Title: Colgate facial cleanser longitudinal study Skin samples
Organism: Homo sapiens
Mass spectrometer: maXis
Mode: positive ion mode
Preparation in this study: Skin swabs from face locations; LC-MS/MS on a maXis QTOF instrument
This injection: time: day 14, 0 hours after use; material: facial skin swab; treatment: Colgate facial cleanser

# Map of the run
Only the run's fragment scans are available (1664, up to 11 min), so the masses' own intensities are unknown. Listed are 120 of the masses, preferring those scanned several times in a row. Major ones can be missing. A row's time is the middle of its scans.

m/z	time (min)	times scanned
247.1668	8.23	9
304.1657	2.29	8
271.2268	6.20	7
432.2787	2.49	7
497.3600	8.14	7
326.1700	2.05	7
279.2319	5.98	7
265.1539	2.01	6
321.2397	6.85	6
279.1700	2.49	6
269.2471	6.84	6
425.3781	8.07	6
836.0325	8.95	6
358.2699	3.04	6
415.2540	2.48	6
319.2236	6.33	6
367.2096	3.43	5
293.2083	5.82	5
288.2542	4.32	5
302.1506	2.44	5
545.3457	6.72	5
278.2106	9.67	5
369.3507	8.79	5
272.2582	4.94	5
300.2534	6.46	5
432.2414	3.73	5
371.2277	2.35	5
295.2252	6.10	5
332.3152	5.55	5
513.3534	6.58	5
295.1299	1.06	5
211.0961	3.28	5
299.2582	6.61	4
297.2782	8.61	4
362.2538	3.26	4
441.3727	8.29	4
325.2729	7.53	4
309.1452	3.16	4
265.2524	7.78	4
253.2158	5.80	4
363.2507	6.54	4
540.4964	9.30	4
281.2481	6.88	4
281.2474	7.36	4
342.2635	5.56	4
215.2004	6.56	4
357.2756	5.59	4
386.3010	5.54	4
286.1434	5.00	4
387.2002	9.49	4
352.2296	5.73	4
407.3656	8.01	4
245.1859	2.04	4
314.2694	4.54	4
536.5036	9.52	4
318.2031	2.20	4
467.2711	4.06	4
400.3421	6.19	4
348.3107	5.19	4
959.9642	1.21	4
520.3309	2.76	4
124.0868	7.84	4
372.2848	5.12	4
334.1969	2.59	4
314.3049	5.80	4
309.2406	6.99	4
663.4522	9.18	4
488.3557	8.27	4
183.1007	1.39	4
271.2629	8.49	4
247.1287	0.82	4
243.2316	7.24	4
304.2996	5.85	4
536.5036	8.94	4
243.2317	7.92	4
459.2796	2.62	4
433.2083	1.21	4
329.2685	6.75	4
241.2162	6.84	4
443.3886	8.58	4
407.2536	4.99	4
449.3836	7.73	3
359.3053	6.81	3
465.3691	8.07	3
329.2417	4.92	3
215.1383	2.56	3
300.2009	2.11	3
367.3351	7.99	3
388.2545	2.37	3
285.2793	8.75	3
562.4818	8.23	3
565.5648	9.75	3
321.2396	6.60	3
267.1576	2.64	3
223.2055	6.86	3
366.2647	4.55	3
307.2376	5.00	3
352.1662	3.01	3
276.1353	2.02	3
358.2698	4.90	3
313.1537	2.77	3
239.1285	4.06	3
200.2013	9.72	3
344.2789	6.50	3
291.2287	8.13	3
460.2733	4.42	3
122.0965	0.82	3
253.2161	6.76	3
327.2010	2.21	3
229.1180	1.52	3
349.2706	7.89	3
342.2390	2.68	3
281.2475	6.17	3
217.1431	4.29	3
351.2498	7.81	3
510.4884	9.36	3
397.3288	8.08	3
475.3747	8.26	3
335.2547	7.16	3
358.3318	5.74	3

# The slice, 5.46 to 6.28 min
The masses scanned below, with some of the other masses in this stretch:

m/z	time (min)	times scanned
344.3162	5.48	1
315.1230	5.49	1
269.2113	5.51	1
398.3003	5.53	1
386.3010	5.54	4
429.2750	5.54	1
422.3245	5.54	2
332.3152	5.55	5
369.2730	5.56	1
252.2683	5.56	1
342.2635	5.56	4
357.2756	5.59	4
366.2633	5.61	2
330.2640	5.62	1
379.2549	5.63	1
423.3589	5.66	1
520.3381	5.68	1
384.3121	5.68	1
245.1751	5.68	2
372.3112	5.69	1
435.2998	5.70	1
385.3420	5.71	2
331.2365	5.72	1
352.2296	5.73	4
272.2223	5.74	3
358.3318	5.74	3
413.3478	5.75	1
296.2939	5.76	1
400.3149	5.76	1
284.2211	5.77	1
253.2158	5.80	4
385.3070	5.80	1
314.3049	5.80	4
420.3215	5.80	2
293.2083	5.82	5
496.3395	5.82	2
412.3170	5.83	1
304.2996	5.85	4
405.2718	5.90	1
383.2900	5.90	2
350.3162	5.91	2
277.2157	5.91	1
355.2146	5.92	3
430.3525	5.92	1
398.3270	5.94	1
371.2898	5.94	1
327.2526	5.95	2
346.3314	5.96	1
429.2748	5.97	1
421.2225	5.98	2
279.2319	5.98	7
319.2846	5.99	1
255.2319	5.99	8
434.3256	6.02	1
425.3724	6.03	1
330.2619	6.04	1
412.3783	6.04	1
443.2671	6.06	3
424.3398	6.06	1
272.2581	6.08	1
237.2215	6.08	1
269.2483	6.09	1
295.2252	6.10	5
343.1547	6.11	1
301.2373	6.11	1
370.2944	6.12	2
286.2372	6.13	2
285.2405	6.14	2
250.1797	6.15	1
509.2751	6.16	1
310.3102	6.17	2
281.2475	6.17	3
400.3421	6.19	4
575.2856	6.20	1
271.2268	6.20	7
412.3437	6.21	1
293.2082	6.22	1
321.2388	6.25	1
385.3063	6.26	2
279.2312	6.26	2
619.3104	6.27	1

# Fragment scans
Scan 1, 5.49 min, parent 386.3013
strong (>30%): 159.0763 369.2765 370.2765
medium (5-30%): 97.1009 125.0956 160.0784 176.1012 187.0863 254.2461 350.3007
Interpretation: Ion C20H40N3O4+, likely [M+H]+ of C20H39N3O4; structure open. Confidence 0.88. Likely class: Carboxylic acids and derivatives.
Annotated peaks:
  97.1009 C7H13+
  125.0956 C8H13O+
  159.0763 C6H11N2O3+
  176.1012 C6H14N3O3+
  187.0863 C11H11N2O+
  254.2461 C16H32NO+ (loss of C4H8N2O3)
  369.2765 C20H37N2O4+ (loss of NH3)

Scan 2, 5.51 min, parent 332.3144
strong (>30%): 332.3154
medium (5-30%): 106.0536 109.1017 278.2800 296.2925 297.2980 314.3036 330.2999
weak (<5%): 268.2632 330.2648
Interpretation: Tentative composition C19H42NO3+. Confidence 0.84.
Annotated peaks:
  109.1017 C8H13+
  268.2632 C17H34NO+
  296.2925 C19H38NO+ (loss of 2 H2O)
  314.3036 C19H40NO2+ (loss of H2O)
  332.3154 C19H42NO3+ (precursor)

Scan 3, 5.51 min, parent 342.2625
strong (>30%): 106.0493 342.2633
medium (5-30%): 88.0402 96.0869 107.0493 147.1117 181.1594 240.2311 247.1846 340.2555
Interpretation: Tentative composition C19H36NO4+. Confidence 0.84.
Annotated peaks:
  88.0402 C3H6NO2+
  106.0493 C3H8NO3+
  107.0493 C7H7O+
  181.1594 C12H21O+ (loss of C7H15NO3)
  240.2311 C15H30NO+ (loss of C4H6O3)
  342.2633 C19H36NO4+ (precursor)

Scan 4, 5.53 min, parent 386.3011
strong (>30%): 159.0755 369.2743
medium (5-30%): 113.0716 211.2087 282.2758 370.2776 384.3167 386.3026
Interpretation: [M+H]+ of C20H39N3O4; a weak lead is Citrulline-C14:0, CCCCCCCCCCCCCC(=O)NC(CCCNC(N)=O)C(=O)O or something close to it. The candidate was generated in silico. Confidence 0.53. Likely class: Carboxylic acids and derivatives.
Annotated peaks:
  113.0716 C5H9N2O+
  159.0755 C6H11N2O3+
  369.2743 C20H37N2O4+ (loss of NH3)
  386.3026 C20H40N3O4+ (precursor)

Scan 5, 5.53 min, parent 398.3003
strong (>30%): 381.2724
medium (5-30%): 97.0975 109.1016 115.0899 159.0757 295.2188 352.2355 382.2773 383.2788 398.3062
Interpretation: Ion C21H40N3O4+, likely [M+H]+ of C21H39N3O4; structure open. Confidence 0.79.
Annotated peaks:
  109.1016 C8H13+
  159.0757 C6H11N2O3+
  295.2188 C20H27N2+
  381.2724 C21H37N2O4+ (loss of NH3)

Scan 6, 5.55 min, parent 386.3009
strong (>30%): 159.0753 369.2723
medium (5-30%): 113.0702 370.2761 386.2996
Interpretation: Formula C20H39N3O4, ion [M+H]+. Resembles Citrulline-C14:0 (CCCCCCCCCCCCCC(=O)NC(CCCNC(N)=O)C(=O)O) but not peak for peak; possibly an isomer. The spectrum does not place double bonds or branches.
Annotated peaks:
  113.0702 C5H9N2O+
  159.0753 C6H11N2O3+
  369.2723 C20H37N2O4+ (loss of NH3)
  386.2996 C20H40N3O4+ (precursor)

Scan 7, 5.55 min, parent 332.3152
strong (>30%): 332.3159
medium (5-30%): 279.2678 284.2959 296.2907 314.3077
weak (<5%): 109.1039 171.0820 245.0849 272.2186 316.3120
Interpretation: Tentative composition C19H42NO3+.

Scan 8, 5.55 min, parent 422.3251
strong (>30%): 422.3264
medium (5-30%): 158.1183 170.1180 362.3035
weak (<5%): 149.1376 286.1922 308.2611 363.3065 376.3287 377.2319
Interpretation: Tentative composition C25H44NO4+.

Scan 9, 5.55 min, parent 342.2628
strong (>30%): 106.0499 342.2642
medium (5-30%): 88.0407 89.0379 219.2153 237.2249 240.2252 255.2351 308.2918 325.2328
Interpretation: The ion is C19H36NO4+. Confidence 0.97.
Annotated peaks:
  89.0379 C7H5+
  106.0499 C3H8NO3+
  342.2642 C19H36NO4+ (precursor)

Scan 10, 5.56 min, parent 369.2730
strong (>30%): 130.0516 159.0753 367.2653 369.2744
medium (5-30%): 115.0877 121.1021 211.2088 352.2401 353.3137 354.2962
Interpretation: Appears at about the same time as scan 4, and together they fit one molecule, C20H39N3O4, as [M+H]+ there and [M+H-NH3]+ here. The ion is then C20H37N2O4+.

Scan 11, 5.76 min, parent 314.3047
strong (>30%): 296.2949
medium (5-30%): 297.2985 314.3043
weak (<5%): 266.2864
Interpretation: Ion C19H40NO2+, likely [M+H]+ of C19H39NO2; structure open. Confidence 0.99.
Annotated peaks:
  296.2949 C19H38NO+ (loss of H2O)
  314.3043 C19H40NO2+ (precursor)

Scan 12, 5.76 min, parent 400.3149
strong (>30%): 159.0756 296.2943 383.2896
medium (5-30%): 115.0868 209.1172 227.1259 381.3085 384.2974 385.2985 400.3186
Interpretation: Tentative composition C21H42N3O4+. Confidence 0.58.
Annotated peaks:
  115.0868 C5H11N2O+
  159.0756 C6H11N2O3+
  209.1172 C12H17O3+
  296.2943 C19H38NO+ (loss of C2H4N2O3)
  383.2896 C21H39N2O4+ (loss of NH3)
  400.3186 C21H42N3O4+ (precursor)

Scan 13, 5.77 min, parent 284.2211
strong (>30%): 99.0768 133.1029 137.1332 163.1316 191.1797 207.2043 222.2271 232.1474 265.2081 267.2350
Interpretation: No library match. Formula: undetermined. Low-mass fragments fit 163.1316 C8H19O3+, 137.1332 C10H17+.

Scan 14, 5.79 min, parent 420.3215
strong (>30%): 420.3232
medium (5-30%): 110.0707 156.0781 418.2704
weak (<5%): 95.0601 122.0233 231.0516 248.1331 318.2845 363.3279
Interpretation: Ion C24H42N3O3+, likely [M+H]+ of C24H41N3O3; structure open. Confidence 0.95.
Annotated peaks:
  95.0601 C5H7N2+
  110.0707 C5H8N3+
  122.0233 C6H4NO2+
  420.3232 C24H42N3O3+ (precursor)

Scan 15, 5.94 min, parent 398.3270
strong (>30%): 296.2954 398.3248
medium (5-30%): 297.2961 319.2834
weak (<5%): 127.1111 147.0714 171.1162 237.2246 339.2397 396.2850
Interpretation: Tentative composition C23H44NO4+. This scan alone may not settle the call. Confidence 0.82.
Annotated peaks:
  127.1111 C8H15O+
  171.1162 C13H15+
  296.2954 C19H38NO+ (loss of C4H6O3)
  319.2834 C18H39O4+ (loss of C5H5N)
  398.3248 C23H44NO4+ (precursor)

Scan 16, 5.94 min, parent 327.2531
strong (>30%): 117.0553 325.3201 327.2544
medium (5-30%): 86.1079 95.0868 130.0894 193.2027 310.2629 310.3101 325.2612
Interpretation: Ion C19H35O4+, likely [M+H]+ of C19H34O4; structure open. This scan alone may not settle the call. Confidence 0.73.
Annotated peaks:
  117.0553 C5H9O3+
  327.2544 C19H35O4+ (precursor)

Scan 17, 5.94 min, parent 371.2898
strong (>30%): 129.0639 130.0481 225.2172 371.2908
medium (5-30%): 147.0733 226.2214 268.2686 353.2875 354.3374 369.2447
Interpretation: The ion is C20H39N2O4+. Some main peaks are unassigned, so the spectrum may be mixed.

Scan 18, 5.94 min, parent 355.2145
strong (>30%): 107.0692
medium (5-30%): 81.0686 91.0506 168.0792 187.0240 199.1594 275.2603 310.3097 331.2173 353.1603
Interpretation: [M+H]+ of C16H34O6S; probably 2-(2-dodecoxyethoxy)ethyl hydrogen sulfate, CCCCCCCCCCCCOCCOCCOS(=O)(=O)O or a near isomer. Confidence 0.71. Likely class: Organic sulfuric acids and derivatives. This scan alone may not settle the call.
Annotated peaks:
  81.0686 C6H9+
  107.0692 C4H11O3+

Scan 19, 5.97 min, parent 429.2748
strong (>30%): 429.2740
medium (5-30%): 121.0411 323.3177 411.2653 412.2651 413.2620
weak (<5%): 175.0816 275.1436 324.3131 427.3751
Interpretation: Tentative composition C25H37N2O4+.

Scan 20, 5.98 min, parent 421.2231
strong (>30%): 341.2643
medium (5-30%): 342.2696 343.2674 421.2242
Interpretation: [M+Na]+ of C18H38O7S; probably 2-[2-(2-dodecoxyethoxy)ethoxy]ethyl hydrogen sulfate, CCCCCCCCCCCCOCCOCCOCCOS(=O)(=O)O or a near isomer. Confidence 0.72.
Annotated peaks:
  341.2643 C18H38NaO4+ (loss of SO3)
  421.2242 C18H38NaO7S+ (precursor)

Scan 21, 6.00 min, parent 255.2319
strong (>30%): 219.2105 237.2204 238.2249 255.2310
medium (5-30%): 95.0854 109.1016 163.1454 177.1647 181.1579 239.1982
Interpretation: Ion C16H31O2+, likely [M+H]+ of C16H30O2; structure open. Confidence 0.72.
Annotated peaks:
  95.0854 C7H11+ (loss of C9H20O2)
  109.1016 C8H13+ (loss of C8H18O2)
  177.1647 C13H21+
  181.1579 C12H21O+ (loss of C4H10O)
  219.2105 C16H27+ (loss of 2 H2O)
  237.2204 C16H29O+ (loss of H2O)
  239.1982 C15H27O2+ (loss of CH4)
  255.2310 C16H31O2+ (precursor)

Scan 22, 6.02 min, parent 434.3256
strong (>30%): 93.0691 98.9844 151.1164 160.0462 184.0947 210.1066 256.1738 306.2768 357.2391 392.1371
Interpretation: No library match. Formula: undetermined.

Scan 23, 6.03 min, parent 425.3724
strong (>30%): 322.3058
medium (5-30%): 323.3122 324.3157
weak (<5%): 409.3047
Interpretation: Tentative composition C25H49N2O3+. This scan alone may not settle the call. Some main peaks are unassigned, so the spectrum may be mixed.

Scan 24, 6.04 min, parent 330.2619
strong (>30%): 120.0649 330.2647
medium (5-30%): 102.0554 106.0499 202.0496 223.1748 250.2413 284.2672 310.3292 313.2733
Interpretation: [M+H]+ of C18H35NO4; a weak lead is Thr-C14:0, CCCCCCCCCCCCCC(=O)NC(C(=O)O)C(C)O or something close to it. Confidence 0.65. Likely class: Carboxylic acids and derivatives.
Annotated peaks:
  102.0554 C4H8NO2+
  106.0499 C3H8NO3+
  120.0649 C4H10NO3+
  330.2647 C18H36NO4+ (precursor)
Structure candidates for C18H35NO4 [M+H]+, most likely first:
  Thr-C14:0, CCCCCCCCCCCCCC(=O)NC(C(=O)O)C(C)O (0.14)
  not listed (0.86)

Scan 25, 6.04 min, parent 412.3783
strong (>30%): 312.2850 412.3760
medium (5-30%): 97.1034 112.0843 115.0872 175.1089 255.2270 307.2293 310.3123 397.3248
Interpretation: The ion is C25H50NO3+. This scan alone may not settle the call.

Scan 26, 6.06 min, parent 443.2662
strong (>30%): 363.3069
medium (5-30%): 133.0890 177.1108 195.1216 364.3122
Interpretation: [M+H]+ of C20H42O8S; a weak lead is CCCCCCCCCCCCOCCOCCOCCOCCOS(=O)(=O)O or something close to it. This scan alone may not settle the call. Confidence 0.64.
Annotated peaks:
  177.1108 C8H17O4+
  195.1216 C8H19O5+
  363.3069 C20H43O5+ (loss of SO3)

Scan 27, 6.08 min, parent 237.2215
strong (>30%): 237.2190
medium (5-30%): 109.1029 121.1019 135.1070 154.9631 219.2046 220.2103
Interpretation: Tentative composition C16H29O+.

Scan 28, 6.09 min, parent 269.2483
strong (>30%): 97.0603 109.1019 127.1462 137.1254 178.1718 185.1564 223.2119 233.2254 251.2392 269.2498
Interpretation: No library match. Formula: undetermined. Precursor loses H2O to 251.2392. Low-mass fragments fit 109.1019 C8H13+.

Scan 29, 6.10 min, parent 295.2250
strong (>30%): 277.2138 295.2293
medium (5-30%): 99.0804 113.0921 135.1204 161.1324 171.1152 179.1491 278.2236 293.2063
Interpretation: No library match. Candidate ion formulas, none certain: C18H31O3+ 0.72. The first would be C18H30O3 as [M+H]+. Under C18H31O3+: peaks explained: 277.2138 C18H29O2+, 161.1324 C12H17+, 99.0804 C6H11O+. Precursor loses H2O to 277.2138.

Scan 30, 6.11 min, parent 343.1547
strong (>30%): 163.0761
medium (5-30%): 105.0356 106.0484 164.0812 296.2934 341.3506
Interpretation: [M+H]+ of C20H22O5; probably Di(propylene glycol) dibenzoate, CC(COCC(C)OC(=O)c1ccccc1)OC(=O)c1ccccc1 or a near isomer. Confidence 0.88.
Annotated peaks:
  163.0761 C10H11O2+ (loss of C10H12O3)
Structure candidates for C20H22O5 [M+H]+, most likely first:
  Di(propylene glycol) dibenzoate, CC(COCC(C)OC(=O)c1ccccc1)OC(=O)c1ccccc1 (0.42)
  2-(2-benzoyloxypropoxy)propyl benzoate, CC(COC(=O)c1ccccc1)OCC(C)OC(=O)c1ccccc1 (0.17)
  2-(1-benzoyloxypropan-2-yloxy)propyl benzoate, CC(COC(=O)c1ccccc1)OC(C)COC(=O)c1ccccc1 (0.10)
  3-(3-benzoyloxypropoxy)propyl benzoate, O=C(OCCCOCCCOC(=O)c1ccccc1)c1ccccc1 (0.07)
  not listed (0.24)

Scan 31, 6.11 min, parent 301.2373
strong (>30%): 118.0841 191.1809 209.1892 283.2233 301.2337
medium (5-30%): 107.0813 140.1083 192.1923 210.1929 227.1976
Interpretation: Ion C17H33O4+, likely [M+H]+ of C17H32O4; structure open. Some main peaks are unassigned, so the spectrum may be mixed.

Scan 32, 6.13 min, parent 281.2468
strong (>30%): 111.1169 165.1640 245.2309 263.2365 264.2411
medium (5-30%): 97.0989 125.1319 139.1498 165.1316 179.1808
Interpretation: The ion is C18H33O2+.

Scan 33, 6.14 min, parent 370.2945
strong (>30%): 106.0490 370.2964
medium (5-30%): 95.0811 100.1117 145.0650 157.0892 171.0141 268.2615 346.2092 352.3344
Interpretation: The ion is C21H40NO4+.

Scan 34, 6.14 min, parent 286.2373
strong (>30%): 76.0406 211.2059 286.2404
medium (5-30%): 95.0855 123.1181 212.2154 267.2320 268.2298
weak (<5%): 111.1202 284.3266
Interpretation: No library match. Formula: undetermined. Precursor loses C2H5NO2 to 211.2059. Low-mass fragments fit 95.0855 C7H11+.

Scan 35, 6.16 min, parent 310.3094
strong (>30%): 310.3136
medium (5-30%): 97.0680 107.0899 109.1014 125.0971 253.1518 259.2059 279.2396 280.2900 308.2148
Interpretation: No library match. Formula: undetermined. Low-mass fragments fit 125.0971 C8H13O+, 109.1014 C8H13+.

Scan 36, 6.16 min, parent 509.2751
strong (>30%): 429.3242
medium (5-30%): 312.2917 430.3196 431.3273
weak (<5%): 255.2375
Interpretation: The ion is C22H46NaO9S+. This scan alone may not settle the call. Some main peaks are unassigned, so the spectrum may be mixed.

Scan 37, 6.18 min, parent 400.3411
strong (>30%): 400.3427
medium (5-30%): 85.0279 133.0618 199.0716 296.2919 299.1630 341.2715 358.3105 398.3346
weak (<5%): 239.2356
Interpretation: The ion is C23H46NO4+.

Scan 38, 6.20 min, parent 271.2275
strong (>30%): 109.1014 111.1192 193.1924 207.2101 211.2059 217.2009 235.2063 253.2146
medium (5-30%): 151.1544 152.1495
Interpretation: Tentative composition C16H31O3+. Confidence 0.86.
Annotated peaks:
  109.1014 C8H13+ (loss of C8H18O3)
  207.2101 C15H27+ (loss of CH2O2 + H2O)
  211.2059 C14H27O+ (loss of C2H4O2)
  235.2063 C16H27O+ (loss of 2 H2O)
  253.2146 C16H29O2+ (loss of H2O)

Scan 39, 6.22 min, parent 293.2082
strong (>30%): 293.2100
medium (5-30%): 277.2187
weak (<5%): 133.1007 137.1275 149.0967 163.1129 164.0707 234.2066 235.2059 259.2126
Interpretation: The ion is C16H30NaO3+. This ion alone may not settle the call.

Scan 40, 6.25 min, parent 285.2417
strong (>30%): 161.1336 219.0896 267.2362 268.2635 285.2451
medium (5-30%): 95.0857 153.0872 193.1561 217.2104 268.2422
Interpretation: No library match. Formula: undetermined. Low-mass fragments fit 95.0857 C7H11+.

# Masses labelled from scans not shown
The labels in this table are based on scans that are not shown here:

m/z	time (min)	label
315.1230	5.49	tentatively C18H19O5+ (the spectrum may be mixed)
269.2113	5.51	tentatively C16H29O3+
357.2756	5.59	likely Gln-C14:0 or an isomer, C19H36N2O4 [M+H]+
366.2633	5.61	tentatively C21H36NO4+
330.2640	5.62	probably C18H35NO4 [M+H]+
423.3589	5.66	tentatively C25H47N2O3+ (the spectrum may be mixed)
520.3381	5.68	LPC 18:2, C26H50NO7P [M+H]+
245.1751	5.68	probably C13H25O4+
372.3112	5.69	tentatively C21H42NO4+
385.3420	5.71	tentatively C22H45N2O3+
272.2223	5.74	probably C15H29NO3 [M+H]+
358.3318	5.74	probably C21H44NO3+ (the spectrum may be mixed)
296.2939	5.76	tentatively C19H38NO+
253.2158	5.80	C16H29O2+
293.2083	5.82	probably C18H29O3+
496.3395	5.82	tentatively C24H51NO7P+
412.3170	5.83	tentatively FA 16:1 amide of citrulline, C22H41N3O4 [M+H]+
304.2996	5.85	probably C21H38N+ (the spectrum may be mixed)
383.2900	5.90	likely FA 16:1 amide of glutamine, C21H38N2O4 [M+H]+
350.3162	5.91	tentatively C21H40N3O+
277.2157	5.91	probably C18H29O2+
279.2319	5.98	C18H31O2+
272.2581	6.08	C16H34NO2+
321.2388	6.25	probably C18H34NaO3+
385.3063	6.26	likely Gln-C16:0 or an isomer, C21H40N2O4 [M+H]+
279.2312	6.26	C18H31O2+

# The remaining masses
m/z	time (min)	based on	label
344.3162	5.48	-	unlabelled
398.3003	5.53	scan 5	probably C21H39N3O4 [M+H]+
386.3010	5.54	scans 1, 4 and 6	tentatively Citrulline-C14:0 or an isomer, C20H39N3O4 [M+H]+
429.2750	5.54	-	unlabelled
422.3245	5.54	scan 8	tentatively C25H44NO4+
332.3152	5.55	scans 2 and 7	tentatively C19H42NO3+
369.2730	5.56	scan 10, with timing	probably [M+H-NH3]+ of the molecule that gives 386.3010 (tentatively Citrulline-C14:0 or an isomer)
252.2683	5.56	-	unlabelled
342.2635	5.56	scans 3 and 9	tentatively C19H36NO4+
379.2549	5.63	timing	probably [M+Na]+ of the molecule that gives 357.2756 (likely Gln-C14:0 or an isomer)
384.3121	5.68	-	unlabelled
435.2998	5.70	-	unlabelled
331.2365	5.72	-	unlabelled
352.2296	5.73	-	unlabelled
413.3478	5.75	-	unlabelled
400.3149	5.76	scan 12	tentatively C21H42N3O4+
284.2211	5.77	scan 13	unlabelled
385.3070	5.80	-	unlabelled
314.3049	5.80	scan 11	probably C19H39NO2 [M+H]+
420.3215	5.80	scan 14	probably C24H41N3O3 [M+H]+
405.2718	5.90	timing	probably [M+Na]+ of the molecule that gives 383.2900 (likely FA 16:1 amide of glutamine)
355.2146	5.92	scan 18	likely 2-(2-dodecoxyethoxy)ethyl hydrogen sulfate or an isomer, C16H34O6S [M+H]+, usually a lab contaminant
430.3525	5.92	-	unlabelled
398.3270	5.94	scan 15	tentatively C23H44NO4+
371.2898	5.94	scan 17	probably C20H39N2O4+ (the spectrum may be mixed)
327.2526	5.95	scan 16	probably C19H34O4 [M+H]+
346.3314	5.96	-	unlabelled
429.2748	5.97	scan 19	tentatively C25H37N2O4+
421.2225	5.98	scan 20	likely 2-[2-(2-dodecoxyethoxy)ethoxy]ethyl hydrogen sulfate or an isomer, C18H38O7S [M+Na]+, usually a lab contaminant
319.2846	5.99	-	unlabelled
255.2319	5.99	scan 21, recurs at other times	probably C16H30O2 [M+H]+ (perhaps background, or a peak's tail)
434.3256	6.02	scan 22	unlabelled
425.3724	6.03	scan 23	tentatively C25H49N2O3+ (the spectrum may be mixed)
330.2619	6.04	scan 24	tentatively Thr-C14:0 or an isomer, C18H35NO4 [M+H]+
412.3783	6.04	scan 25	probably C25H50NO3+
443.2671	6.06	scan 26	tentatively CCCCCCCCCCCCOCCOCCOCCOCCOS(=O)(=O)O or an isomer, C20H42O8S [M+H]+, usually a lab contaminant
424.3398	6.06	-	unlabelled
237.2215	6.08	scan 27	tentatively C16H29O+
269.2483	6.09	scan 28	unlabelled
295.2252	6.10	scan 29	unlabelled
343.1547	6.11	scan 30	likely Di(propylene glycol) dibenzoate or an isomer, C20H22O5 [M+H]+, usually a lab contaminant
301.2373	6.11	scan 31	probably C17H32O4 [M+H]+ (the spectrum may be mixed)
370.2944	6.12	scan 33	probably C21H40NO4+
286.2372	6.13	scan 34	unlabelled
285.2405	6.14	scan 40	unlabelled
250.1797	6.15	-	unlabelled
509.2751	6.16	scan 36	probably C22H46NaO9S+ (the spectrum may be mixed)
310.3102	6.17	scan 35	unlabelled
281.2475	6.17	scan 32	probably C18H33O2+
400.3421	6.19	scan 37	probably C23H46NO4+
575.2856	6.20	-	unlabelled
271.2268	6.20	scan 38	tentatively C16H31O3+
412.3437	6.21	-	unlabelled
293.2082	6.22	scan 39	probably C16H30NaO3+
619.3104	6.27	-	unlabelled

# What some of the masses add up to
- At 5.54 min, 2 masses probably come from one molecule, tentatively Citrulline-C14:0 or an isomer (C20H39N3O4): 386.3010 [M+H]+ and 369.2730 [M+H-NH3]+.
- At 5.59 min, 2 masses probably come from one molecule, likely Gln-C14:0 or an isomer (C19H36N2O4): 357.2756 [M+H]+ and 379.2549 [M+Na]+.
- At 5.90 min, 2 masses probably come from one molecule, likely FA 16:1 amide of glutamine (C21H38N2O4): 383.2900 [M+H]+ and 405.2718 [M+Na]+.